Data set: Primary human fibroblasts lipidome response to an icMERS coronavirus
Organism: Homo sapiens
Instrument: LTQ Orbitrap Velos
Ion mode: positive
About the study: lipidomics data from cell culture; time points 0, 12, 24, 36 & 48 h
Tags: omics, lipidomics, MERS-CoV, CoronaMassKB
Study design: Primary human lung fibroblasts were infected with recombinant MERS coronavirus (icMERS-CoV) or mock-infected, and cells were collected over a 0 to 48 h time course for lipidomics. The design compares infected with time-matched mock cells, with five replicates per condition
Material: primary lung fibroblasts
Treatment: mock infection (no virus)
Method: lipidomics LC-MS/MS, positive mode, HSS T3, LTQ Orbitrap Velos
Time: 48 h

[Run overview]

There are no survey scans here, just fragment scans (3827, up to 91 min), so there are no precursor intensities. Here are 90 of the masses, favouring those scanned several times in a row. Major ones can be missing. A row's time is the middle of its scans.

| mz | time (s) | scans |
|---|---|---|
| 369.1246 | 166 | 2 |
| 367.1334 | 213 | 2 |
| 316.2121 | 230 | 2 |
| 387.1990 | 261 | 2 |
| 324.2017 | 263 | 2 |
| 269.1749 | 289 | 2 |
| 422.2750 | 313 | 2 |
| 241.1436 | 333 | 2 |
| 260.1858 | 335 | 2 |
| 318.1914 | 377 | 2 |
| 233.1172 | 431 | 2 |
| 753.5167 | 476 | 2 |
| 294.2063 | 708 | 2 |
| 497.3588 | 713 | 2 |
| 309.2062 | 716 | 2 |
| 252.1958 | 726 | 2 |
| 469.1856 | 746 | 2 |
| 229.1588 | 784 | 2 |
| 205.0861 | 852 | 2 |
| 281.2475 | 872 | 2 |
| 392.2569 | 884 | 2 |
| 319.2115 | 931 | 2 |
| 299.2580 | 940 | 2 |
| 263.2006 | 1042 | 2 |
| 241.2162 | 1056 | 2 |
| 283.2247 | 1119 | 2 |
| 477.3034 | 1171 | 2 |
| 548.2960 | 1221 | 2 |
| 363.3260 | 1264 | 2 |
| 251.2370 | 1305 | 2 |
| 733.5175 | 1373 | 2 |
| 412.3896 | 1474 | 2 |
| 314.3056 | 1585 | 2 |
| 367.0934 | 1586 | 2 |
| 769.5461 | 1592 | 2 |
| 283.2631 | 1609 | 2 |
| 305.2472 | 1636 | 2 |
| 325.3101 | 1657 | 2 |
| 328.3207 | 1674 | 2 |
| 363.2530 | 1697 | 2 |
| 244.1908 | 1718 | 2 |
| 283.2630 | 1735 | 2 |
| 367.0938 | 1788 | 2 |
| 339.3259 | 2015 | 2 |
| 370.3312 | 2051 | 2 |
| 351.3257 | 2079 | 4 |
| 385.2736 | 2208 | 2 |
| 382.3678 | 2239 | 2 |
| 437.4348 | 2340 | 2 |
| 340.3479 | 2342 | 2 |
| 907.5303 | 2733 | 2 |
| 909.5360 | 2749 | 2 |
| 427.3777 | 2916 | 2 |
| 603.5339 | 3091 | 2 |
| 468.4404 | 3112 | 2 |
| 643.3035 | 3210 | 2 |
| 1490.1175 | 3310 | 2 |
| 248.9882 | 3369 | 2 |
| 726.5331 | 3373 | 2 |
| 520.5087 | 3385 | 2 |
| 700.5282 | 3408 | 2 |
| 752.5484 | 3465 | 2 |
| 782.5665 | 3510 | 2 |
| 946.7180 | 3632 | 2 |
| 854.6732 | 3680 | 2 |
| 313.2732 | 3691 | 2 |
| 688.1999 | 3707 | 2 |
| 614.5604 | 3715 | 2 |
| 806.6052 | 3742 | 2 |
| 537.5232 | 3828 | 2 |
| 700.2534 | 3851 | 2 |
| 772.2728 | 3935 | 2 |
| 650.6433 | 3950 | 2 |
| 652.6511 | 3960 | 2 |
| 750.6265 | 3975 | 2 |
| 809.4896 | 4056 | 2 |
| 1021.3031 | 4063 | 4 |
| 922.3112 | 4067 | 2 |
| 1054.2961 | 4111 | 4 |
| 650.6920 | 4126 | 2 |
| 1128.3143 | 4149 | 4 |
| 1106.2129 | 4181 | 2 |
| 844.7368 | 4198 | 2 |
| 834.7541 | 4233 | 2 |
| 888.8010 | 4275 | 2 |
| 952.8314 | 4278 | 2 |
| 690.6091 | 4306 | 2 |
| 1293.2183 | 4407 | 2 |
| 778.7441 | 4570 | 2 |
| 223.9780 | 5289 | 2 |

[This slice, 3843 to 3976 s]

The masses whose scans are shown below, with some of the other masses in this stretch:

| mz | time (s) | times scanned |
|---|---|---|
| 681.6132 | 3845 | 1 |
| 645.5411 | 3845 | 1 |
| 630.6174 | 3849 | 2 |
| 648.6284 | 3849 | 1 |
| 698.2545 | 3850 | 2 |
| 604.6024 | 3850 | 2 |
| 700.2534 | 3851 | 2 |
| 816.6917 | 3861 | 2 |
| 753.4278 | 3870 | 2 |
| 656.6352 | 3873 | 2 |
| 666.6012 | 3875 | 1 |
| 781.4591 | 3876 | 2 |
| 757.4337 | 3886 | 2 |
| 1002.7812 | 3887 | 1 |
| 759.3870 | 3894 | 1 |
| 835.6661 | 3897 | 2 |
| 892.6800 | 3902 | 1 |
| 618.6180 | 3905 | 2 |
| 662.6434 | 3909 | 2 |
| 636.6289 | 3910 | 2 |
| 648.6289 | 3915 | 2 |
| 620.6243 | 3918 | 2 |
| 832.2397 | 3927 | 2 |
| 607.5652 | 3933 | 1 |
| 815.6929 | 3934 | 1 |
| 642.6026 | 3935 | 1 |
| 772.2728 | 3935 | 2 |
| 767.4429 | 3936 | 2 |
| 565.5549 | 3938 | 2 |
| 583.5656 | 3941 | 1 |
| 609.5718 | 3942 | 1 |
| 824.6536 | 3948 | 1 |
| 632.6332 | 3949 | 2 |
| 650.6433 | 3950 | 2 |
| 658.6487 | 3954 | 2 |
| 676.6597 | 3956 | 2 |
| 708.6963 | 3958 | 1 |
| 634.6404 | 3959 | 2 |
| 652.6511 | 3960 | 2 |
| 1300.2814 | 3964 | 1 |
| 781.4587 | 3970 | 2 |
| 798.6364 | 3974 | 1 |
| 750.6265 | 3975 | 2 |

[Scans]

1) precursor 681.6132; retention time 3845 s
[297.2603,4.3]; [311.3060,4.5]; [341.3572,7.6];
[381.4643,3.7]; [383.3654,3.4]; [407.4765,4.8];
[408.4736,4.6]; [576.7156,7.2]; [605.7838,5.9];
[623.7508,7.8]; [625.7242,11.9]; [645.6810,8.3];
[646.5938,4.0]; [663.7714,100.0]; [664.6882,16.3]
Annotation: Likely inorganic or metal-containing ion.

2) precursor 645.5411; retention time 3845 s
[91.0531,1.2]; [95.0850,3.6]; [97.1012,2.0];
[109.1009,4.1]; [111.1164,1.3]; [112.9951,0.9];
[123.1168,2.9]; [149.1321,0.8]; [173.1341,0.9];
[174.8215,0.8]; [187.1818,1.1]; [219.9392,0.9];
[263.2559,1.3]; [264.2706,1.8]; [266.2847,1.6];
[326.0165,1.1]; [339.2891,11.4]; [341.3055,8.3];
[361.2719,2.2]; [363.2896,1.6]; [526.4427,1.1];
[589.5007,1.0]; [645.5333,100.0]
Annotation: By mass alone: 149.1321 C11H17+, 123.1168 C9H15+, 111.1164 C8H15+, 109.1009 C8H13+, 97.1012 C7H13+, 95.0850 C7H11+. Formula: undetermined. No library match.

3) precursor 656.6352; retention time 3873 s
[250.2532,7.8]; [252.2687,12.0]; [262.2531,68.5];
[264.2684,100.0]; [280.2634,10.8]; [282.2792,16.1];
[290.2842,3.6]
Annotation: Fragments are those of a ceramide. Mass fits Cer 44:3;O2, C44H83NO3, as [M+H-H2O]+.
Peak formulas, by exact mass: 250.2532: C17H32N+; 252.2687: C17H34N+; 262.2531: C18H32N+; 264.2684: C18H34N+; 280.2634: C18H34NO+; 282.2792: C18H36NO+

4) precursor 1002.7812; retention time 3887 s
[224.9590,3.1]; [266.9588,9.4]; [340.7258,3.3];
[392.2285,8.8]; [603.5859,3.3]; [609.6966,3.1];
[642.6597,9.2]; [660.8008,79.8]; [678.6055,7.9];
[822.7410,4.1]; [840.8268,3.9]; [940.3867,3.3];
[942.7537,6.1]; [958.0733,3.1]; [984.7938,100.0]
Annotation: Best ion formula, uncertain: C56H108NO13+. Much of the strong signal is not assigned to this ion.

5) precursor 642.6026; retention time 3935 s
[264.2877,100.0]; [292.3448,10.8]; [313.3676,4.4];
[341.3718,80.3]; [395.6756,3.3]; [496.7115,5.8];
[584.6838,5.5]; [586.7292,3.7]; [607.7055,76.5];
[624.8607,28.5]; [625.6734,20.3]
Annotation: Best ion formula, uncertain: C39H80NO5+. Much of the strong signal is not assigned to this ion.

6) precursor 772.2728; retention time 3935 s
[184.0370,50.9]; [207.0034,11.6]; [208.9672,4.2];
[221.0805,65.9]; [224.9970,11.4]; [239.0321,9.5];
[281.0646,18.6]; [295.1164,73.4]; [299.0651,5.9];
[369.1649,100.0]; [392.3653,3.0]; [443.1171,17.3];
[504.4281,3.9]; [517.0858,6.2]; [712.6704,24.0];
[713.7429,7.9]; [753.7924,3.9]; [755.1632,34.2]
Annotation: Likely siloxane background ion. This scan alone may not settle the call.

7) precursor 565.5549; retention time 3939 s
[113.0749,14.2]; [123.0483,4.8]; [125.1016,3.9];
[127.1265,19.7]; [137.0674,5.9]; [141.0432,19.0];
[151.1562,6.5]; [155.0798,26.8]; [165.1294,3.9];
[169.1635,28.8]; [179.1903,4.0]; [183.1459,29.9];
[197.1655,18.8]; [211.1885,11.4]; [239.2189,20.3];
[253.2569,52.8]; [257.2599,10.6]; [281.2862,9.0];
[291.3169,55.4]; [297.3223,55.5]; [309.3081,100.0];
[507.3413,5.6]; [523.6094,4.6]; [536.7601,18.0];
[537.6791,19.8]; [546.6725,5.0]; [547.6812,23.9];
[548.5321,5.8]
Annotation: Best ion formula, uncertain: C37H73O3+. Another ion of the same compound would help confirm this. Much of the strong signal is not assigned to this ion.

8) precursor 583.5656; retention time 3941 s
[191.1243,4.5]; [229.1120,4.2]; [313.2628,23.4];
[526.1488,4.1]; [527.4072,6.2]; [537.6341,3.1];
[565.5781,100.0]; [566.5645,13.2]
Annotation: Best ion formula, uncertain: C37H75O4+. This scan alone may not settle the call. Much of the strong signal is not assigned to this ion.

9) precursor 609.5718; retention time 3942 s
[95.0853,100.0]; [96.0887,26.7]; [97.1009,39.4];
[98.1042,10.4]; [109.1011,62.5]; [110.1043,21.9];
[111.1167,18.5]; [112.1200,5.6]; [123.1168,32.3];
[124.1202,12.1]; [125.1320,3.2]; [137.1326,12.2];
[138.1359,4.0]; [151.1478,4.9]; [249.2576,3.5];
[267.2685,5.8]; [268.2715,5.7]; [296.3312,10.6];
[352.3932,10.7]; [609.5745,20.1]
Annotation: Best ion formula, uncertain: C39H75O4+. The selected precursor is its M+2 isotope peak.

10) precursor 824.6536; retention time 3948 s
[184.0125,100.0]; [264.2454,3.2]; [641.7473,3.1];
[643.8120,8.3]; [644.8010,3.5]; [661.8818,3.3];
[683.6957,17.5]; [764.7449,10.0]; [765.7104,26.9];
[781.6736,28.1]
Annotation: Best ion formula, uncertain: C48H91NO7P+.
Peak formulas, by exact mass: 683.6957: C47H89NO+•

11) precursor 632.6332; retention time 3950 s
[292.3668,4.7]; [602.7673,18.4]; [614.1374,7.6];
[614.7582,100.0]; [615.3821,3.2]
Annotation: Likely inorganic or metal-containing ion.

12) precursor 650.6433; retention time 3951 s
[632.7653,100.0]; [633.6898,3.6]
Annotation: Composition C42H84NO3+; not identified further. This scan alone may not settle the call. Much of the strong signal is not assigned to this ion.

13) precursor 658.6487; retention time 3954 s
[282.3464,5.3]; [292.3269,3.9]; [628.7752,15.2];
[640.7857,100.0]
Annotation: Composition C44H84NO2+; not identified further. This scan alone may not settle the call. Much of the strong signal is not assigned to this ion.

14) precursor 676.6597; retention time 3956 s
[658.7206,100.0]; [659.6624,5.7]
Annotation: Composition C44H86NO3+; not identified further. This scan alone may not settle the call. Much of the strong signal is not assigned to this ion.

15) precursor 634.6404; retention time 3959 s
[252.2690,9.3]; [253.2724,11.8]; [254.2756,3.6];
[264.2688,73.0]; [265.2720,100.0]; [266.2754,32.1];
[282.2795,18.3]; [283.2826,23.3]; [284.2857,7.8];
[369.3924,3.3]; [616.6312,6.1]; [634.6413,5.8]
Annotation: Best ion formula, uncertain: C42H82NO2+. The selected precursor is its M+2 isotope peak.

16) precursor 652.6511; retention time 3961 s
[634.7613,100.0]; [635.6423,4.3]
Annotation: Likely inorganic or metal-containing ion.

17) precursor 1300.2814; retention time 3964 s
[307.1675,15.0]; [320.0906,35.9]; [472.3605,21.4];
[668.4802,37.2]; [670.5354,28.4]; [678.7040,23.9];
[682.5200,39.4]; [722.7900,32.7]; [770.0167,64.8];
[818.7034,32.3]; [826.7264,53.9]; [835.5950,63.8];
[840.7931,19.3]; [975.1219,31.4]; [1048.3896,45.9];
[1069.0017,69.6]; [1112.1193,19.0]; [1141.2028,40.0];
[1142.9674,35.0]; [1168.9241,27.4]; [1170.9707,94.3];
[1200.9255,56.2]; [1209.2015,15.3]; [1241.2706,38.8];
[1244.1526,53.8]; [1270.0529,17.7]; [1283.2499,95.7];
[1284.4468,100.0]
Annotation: Best ion formula, uncertain: C84H167N2O6+. Another ion of the same compound would help confirm this. Much of the strong signal is not assigned to this ion.

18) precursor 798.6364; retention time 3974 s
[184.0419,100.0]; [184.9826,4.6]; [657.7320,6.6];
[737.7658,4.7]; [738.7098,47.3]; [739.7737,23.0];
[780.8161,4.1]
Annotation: Best ion formula, uncertain: C46H89NO7P+.

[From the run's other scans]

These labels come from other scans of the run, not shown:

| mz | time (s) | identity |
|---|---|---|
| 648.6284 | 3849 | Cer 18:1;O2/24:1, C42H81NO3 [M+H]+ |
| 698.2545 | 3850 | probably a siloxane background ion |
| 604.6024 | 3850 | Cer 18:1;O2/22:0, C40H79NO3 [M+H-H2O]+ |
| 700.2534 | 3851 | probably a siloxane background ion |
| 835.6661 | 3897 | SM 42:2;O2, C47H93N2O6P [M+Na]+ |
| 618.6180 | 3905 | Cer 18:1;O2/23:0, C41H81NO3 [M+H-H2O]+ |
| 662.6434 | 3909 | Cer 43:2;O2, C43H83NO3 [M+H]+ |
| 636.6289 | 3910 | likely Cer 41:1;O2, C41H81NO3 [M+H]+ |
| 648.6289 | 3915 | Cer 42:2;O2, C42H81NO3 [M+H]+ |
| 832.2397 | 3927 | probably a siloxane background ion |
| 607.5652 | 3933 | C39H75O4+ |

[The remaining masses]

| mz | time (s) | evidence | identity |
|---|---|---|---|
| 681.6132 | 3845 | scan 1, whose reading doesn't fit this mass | unknown |
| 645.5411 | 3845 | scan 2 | unknown |
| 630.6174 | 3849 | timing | probably [M+H-H2O]+ of the molecule that gives 648.6284 (Cer 18:1;O2/24:1) |
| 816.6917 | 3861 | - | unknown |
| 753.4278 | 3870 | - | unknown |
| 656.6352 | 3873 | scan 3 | Cer 44:3;O2, C44H83NO3 [M+H-H2O]+ |
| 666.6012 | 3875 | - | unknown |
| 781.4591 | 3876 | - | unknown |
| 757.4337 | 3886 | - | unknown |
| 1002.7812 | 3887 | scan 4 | tentatively C56H108NO13+ (the spectrum may be mixed) |
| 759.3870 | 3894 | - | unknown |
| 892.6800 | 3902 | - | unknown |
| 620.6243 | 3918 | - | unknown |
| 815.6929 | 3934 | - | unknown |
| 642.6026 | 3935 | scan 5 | tentatively C39H80NO5+ (the spectrum may be mixed) |
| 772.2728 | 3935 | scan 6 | probably a siloxane background ion |
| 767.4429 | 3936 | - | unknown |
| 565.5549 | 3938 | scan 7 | tentatively C37H73O3+ (the spectrum may be mixed) |
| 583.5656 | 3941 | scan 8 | tentatively C37H75O4+ (the spectrum may be mixed) |
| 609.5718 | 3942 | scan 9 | perhaps an isotope peak of C39H75O4+ |
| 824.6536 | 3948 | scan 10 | tentatively C48H91NO7P+ |
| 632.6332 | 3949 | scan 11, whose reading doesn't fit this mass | unknown |
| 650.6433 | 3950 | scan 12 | probably C42H84NO3+ (the spectrum may be mixed) |
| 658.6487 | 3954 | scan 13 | probably C44H84NO2+ (the spectrum may be mixed) |
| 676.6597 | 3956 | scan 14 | probably C44H86NO3+ (the spectrum may be mixed) |
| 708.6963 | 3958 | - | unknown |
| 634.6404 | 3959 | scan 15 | perhaps an isotope peak of C42H82NO2+ |
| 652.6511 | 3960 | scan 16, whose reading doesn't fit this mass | unknown |
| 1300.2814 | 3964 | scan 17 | tentatively C84H167N2O6+ (the spectrum may be mixed) |
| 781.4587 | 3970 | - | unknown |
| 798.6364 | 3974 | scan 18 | tentatively C46H89NO7P+ |
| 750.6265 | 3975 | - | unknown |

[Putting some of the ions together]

- At 3849 s, 2 masses probably come from one molecule, Cer 18:1;O2/24:1 (C42H81NO3): 648.6284 [M+H]+ and 630.6174 [M+H-H2O]+.